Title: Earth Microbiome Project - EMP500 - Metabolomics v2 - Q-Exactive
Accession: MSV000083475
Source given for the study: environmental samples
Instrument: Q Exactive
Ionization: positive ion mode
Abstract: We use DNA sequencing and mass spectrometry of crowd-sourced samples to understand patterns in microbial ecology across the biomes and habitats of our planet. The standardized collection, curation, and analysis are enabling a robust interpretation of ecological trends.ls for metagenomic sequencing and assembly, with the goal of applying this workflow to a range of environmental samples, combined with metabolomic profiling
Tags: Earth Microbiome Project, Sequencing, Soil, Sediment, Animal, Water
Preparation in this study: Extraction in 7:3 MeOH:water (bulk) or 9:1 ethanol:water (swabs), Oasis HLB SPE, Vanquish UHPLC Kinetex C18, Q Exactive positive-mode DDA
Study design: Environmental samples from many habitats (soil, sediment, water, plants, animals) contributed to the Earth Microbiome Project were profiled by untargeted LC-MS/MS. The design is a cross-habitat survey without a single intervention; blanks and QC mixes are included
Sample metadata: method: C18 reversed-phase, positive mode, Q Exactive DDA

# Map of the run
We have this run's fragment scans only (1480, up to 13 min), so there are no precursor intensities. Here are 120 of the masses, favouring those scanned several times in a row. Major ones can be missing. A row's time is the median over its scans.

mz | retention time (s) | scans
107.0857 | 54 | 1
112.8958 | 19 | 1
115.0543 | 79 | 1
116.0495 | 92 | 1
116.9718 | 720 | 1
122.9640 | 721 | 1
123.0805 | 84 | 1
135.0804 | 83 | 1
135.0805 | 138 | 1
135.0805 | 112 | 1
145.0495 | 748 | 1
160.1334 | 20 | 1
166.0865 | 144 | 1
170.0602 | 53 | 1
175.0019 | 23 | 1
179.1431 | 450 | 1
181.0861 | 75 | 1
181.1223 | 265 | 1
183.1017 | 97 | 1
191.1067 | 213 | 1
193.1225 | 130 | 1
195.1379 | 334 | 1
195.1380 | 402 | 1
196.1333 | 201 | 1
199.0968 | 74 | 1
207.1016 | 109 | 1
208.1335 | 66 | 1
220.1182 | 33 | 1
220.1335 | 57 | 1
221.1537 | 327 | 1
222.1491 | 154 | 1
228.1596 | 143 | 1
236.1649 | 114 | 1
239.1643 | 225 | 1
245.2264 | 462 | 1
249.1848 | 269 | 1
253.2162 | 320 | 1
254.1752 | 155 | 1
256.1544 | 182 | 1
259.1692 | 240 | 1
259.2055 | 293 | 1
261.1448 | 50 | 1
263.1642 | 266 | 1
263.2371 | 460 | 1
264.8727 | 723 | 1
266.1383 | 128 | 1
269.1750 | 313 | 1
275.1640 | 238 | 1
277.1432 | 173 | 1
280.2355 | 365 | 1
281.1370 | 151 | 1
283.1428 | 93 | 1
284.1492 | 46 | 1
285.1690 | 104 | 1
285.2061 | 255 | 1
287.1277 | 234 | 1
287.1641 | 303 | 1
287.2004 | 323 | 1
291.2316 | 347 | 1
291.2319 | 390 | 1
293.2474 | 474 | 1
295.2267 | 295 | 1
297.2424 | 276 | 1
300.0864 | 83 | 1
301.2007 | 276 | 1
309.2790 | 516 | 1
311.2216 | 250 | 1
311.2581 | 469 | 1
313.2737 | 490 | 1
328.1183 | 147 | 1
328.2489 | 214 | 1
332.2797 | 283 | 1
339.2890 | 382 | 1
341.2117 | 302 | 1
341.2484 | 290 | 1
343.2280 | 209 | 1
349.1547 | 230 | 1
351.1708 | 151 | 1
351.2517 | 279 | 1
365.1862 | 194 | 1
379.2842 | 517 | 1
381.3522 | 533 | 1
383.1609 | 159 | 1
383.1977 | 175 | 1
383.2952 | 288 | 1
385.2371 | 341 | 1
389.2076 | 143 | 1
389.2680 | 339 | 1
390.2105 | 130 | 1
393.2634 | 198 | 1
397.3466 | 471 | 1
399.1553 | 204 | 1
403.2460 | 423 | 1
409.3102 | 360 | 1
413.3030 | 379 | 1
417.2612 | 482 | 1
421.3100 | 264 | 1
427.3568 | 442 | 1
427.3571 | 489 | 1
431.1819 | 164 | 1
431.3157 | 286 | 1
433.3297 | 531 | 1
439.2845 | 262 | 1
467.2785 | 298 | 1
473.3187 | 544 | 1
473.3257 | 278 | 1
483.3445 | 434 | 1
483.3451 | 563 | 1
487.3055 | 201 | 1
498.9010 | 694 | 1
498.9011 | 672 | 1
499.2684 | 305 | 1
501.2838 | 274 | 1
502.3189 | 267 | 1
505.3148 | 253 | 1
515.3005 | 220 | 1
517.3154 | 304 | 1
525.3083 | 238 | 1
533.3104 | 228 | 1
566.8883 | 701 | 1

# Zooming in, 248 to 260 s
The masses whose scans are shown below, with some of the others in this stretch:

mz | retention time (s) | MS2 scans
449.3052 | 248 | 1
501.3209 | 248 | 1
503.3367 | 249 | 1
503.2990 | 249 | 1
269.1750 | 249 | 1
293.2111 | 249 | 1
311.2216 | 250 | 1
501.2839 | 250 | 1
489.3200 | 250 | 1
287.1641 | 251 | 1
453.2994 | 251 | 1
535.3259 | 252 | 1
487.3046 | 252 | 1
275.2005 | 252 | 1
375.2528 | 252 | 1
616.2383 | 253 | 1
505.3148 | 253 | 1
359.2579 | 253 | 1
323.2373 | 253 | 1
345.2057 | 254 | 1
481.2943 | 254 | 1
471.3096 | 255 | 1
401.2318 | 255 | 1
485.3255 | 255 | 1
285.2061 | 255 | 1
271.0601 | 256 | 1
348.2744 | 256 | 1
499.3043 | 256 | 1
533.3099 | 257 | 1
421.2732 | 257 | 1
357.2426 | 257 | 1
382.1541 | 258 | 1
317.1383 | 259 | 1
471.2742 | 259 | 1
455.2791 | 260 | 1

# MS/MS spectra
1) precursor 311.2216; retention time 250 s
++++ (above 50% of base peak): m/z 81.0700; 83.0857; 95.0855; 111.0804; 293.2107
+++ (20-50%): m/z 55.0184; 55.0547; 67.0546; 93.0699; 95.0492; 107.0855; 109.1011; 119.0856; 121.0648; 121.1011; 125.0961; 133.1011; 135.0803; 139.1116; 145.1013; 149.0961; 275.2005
Assigned ions: 293.2107 C18H29O3+, 111.0804 C7H11O+, 95.0855 C7H11+, 93.0699 C7H9+, 83.0857 C6H11+, 81.0700 C6H9+. The ion is C18H31O4+. Confidence 1.00. Likely class: Fatty Acyls.

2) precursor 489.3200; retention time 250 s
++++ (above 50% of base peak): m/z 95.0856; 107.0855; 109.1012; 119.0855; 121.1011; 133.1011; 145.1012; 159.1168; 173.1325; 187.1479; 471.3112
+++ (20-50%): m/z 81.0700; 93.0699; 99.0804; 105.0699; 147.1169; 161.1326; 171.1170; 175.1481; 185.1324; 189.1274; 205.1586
The ion is C29H45O6+. Another ion of the same compound would help confirm this. Confidence 0.96.

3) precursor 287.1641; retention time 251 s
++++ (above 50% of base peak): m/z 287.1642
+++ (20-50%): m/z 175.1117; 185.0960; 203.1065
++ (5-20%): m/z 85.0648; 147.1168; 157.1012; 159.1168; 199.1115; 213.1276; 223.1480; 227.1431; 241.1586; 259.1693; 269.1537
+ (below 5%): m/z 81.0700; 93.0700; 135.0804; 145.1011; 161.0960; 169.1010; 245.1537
Assigned product ions: 203.1065 C13H15O2+, 185.0960 C13H13O+, 175.1117 C12H15O+. The ion is C18H23O3+. Confidence 0.99.

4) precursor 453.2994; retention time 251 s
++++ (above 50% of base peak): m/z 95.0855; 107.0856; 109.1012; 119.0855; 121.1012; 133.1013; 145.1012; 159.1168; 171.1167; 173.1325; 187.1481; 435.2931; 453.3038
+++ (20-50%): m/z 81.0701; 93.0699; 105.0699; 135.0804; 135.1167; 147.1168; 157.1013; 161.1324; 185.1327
Assigned ions: 187.1481 C14H19+, 171.1167 C13H15+, 119.0855 C9H11+, 109.1012 C8H13+, 107.0856 C8H11+, 95.0855 C7H11+. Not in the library, but it fragments like a known compound (CC1(C(=O)O)CCC2(C)CCC3(C)C(=C2C1)CC(=O)C1C2(C)CCC(=O)C(C)(C)C2CCC13C) offset by -16.0313 = -CH4. 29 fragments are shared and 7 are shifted. Formula C29H40O4, [M+H]+. The scaffold is a hypothesis.

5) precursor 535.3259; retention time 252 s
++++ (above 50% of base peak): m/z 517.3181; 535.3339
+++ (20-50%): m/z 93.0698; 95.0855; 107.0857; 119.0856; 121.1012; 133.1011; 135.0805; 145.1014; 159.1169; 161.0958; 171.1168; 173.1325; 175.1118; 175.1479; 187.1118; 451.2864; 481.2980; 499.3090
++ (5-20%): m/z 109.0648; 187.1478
By mass alone: 171.1168 C13H15+, 119.0856 C9H11+, 107.0857 C8H11+, 95.0855 C7H11+, 93.0698 C7H9+. Formula: undetermined. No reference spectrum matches.

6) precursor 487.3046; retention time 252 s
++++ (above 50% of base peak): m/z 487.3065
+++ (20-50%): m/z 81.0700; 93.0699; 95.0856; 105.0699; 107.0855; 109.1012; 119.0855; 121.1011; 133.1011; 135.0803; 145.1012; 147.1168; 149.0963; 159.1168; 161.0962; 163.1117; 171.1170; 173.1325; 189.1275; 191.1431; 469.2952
Ion formula probably C29H43O6+. Confidence 0.74.

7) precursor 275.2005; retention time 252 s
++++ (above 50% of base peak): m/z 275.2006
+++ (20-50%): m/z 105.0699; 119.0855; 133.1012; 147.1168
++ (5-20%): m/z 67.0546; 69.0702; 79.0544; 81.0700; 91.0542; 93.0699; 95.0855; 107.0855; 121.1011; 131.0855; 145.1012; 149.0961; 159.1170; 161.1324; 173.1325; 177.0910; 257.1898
Peaks explained: 119.0855 C9H11+, 105.0699 C8H9+. The ion is C18H27O2+. Confidence 1.00. Likely class: Fatty Acyls.

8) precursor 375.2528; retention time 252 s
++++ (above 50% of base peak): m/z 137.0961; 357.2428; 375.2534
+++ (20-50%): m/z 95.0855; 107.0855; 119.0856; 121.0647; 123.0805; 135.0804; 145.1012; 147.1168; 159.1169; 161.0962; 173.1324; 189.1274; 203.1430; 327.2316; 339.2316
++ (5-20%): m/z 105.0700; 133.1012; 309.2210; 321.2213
Likely formula C23H34O4 ([M+H]+, ion C23H35O4+). Confidence 0.82.

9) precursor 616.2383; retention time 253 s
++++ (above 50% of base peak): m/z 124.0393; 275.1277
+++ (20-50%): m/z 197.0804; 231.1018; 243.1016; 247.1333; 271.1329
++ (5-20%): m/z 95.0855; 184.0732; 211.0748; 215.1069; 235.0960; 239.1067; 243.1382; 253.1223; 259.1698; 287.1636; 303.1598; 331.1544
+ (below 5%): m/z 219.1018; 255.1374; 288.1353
By mass alone: 124.0393 C6H6NO2+, 95.0855 C7H11+. Formula candidates: C31H38NO12+ 0.38. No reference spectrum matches.

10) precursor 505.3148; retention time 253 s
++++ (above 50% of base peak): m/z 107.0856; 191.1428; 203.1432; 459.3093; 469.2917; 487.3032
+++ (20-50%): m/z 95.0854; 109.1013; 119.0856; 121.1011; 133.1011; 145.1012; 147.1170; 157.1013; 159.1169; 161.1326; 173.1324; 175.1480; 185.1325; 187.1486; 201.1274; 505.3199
Precursor loses H2O to 487.3032, CH2O2 to 459.3093. Ion formula probably C29H45O7+. Confidence 0.55.

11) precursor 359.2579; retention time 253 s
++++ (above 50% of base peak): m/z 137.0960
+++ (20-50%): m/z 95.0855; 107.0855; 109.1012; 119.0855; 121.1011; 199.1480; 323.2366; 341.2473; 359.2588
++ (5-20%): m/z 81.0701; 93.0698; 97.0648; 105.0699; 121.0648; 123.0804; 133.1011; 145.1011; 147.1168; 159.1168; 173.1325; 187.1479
Assigned ions: 341.2473 C23H33O2+, 137.0960 C9H13O+, 119.0855 C9H11+. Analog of Medrysone (CC(=O)C1CCC2C3CC(C)C4=CC(=O)CCC4(C)C3C(O)CC12C); mass difference +14.0157, +CH2. (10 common, 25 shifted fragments) That gives C23H34O3 ([M+H]+). Treat the relationship as a lead only.

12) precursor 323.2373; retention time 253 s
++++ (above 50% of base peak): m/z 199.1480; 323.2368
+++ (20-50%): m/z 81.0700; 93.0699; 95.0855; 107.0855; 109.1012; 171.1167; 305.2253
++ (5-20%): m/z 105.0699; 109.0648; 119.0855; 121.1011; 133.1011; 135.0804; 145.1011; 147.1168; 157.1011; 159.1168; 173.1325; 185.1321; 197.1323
Comes out with scan 11, and the two masses fit one molecule, C23H34O3, as [M+H]+ there and [M+H-2H2O]+ here. So this ion is probably C23H31O+.

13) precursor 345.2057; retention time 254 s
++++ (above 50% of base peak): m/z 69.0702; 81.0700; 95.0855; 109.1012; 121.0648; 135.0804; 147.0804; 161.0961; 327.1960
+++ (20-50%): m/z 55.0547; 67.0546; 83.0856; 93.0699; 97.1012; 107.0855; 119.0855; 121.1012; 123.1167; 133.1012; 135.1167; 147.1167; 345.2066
The ion is C21H29O4+. Another ion of the same compound would help confirm this. Confidence 0.96.

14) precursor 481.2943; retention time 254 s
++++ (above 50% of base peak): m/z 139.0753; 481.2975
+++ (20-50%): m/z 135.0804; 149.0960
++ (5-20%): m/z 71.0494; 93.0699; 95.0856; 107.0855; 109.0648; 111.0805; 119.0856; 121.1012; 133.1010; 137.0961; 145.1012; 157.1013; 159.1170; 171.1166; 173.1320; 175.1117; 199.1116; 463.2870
The ion is C30H41O5+. Confidence 0.99.

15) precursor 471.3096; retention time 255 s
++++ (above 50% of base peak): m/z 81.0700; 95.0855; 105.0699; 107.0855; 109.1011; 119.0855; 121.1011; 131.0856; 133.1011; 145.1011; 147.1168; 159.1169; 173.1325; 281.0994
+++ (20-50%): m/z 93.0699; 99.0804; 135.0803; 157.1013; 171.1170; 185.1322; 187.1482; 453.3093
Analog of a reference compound (CC1(C(=O)O)CCC2(C)CCC3(C)C(=C2C1)CC(=O)C1C2(C)CCC(=O)C(C)(C)C2CCC13C); mass difference +1.9793, +O -CH2. (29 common, 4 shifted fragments) Ion C29H43O5+, neutral C29H42O5. The formula is firmer than the structure.

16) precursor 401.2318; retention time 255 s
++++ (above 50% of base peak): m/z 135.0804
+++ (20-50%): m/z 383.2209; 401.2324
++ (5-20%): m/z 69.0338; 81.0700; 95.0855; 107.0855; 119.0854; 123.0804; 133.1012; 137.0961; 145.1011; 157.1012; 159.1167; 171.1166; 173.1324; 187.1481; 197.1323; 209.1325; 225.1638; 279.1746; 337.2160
The ion is C24H33O5+. Confidence 0.99.

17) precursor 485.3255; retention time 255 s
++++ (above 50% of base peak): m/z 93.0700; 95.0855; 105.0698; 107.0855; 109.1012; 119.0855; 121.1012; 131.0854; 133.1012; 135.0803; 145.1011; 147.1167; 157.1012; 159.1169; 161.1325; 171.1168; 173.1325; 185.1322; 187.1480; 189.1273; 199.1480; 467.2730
Fragment formulas: 119.0855 C9H11+, 107.0855 C8H11+. Likely formula C30H44O5 ([M+H]+, ion C30H45O5+). Confidence 0.78.

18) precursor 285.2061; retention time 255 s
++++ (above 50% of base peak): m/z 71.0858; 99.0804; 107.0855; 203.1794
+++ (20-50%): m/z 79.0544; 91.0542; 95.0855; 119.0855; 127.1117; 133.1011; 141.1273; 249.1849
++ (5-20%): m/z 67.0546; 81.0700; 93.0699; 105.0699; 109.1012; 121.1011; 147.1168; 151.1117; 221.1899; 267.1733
Peaks explained: 203.1794 C15H23+, 141.1273 C9H17O+, 119.0855 C9H11+, 107.0855 C8H11+, 99.0804 C6H11O+, 71.0858 C5H11+. Likely formula C16H28O4 ([M+H]+, ion C16H29O4+). Confidence 0.81.

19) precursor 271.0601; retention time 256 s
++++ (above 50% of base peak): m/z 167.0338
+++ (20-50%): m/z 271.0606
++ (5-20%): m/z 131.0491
The ion is C15H11O5+. Confidence 1.00.

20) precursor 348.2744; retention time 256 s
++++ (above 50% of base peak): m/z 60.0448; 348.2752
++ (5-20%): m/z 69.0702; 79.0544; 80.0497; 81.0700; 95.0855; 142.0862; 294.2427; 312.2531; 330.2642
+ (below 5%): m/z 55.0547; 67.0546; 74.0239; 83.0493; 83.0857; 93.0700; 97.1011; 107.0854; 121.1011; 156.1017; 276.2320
The ion is C18H38NO5+. Confidence 1.00.

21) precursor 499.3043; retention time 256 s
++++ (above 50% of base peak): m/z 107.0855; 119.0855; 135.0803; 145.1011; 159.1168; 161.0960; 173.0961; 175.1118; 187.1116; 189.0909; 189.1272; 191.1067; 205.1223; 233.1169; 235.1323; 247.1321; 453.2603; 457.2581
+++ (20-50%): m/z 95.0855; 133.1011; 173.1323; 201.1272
Precursor loses C3H6 to 457.2581. Ion formula probably C30H43O6+. A better scan would help confirm this. Confidence 0.90.

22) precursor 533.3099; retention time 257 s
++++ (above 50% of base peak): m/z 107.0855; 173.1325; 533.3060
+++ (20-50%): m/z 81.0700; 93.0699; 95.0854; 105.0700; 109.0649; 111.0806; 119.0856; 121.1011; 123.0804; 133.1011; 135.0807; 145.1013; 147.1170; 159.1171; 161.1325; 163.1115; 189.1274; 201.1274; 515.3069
Assigned ions: 189.1274 C13H17O+, 119.0856 C9H11+, 109.0649 C7H9O+, 107.0855 C8H11+, 105.0700 C8H9+, 95.0854 C7H11+. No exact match. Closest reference: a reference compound, CC(C(=O)O)C1CCC2(C)C3C(=O)C=C4C(CCC(=O)C4(C)C)C3(C)CCC12C ([M+H]+ 401.2686), shifted by +132.0423 (+C5H8O4). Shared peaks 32, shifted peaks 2. Formula C30H44O8, [M+H]+. The formula is firmer than the structure.

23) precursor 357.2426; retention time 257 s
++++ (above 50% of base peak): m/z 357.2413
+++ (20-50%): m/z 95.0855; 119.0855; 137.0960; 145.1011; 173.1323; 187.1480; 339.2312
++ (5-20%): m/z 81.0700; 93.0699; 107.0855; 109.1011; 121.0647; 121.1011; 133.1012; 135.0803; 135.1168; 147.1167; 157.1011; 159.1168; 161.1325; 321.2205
Fragment formulas: 339.2312 C23H31O2+, 187.1480 C14H19+, 137.0960 C9H13O+, 119.0855 C9H11+, 107.0855 C8H11+, 95.0855 C7H11+. The ion is C23H33O3+. Confidence 0.99.
Structure candidates, most likely first:
- CC1CC2C(C(O)CC3(C)C2CC(C)C3C(=O)CO)C2(C)CCC(=O)C=C12 as [M+H-H2O]+: 0.09
- Calcitroate, C=C1C(=CC=C2CCCC3(C)C2CCC3C(C)CC(=O)O)CC(O)CC1O as [M+H-H2O]+: 0.05
- 16-Dehydropregnenolone acetate, CC(=O)OC1CCC2(C)C(=CCC3C2CCC2(C)C(C(C)=O)=CCC32)C1 as [M+H]+: 0.03
- none of these: 0.83

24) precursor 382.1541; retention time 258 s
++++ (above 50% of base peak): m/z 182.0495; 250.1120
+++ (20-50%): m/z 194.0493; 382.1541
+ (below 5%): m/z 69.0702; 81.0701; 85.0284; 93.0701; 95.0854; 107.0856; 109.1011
Precursor loses C5H8O4 to 250.1120. Assigned ions: 250.1120 C11H16N5S+, 194.0493 C7H8N5S+, 182.0495 C6H8N5S+. [M+H]+ of C16H23N5O4S, probably CSc1nc(NCC=C(C)C)c2ncn(C3OC(CO)C(O)C3O)c2n1. Confidence 0.73.
Structure candidates for C16H23N5O4S [M+H]+, most likely first:
- CSc1nc(NCC=C(C)C)c2ncn(C3OC(CO)C(O)C3O)c2n1: 0.73
- none of these: 0.27

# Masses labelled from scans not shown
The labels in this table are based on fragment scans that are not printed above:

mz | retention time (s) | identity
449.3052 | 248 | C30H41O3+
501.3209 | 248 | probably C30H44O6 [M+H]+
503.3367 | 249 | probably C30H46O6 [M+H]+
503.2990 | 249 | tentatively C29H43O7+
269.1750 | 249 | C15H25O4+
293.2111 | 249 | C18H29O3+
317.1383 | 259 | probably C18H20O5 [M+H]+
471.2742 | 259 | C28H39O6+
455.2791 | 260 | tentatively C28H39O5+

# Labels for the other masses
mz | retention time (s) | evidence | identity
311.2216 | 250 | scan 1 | C18H31O4+
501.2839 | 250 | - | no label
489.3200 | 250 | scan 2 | probably C29H45O6+
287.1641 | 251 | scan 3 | C18H23O3+
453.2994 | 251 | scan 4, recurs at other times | probably C29H40O4 [M+H]+ (perhaps background, or a peak's tail)
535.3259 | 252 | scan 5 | no label
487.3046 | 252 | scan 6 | tentatively C29H43O6+
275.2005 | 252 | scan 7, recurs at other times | C18H27O2+ (perhaps background, or a peak's tail)
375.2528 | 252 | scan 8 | probably C23H34O4 [M+H]+
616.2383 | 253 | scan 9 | no label
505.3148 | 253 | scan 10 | tentatively C29H45O7+
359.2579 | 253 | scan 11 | probably C23H34O3 [M+H]+
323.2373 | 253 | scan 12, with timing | probably [M+H-2H2O]+ of the molecule that gives 359.2579 (C23H34O3)
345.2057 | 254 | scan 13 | probably C21H29O4+
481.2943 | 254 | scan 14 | C30H41O5+
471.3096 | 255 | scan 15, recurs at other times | C29H43O5+ (perhaps background, or a peak's tail)
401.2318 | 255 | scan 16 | C24H33O5+
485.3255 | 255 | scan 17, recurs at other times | probably C30H44O5 [M+H]+ (perhaps background, or a peak's tail)
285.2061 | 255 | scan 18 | probably C16H28O4 [M+H]+
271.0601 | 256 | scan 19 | C15H11O5+
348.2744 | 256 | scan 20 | C18H38NO5+
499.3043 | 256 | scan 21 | tentatively C30H43O6+
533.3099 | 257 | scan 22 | probably C30H44O8 [M+H]+
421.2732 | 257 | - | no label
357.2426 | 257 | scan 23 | C23H33O3+
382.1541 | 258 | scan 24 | likely CSc1nc(NCC=C(C)C)c2ncn(C3OC(CO)C(O)C3O)c2n1, C16H23N5O4S [M+H]+

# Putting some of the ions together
- At 253 s, 2 masses probably come from one molecule, C23H34O3: 359.2579 [M+H]+ and 323.2373 [M+H-2H2O]+.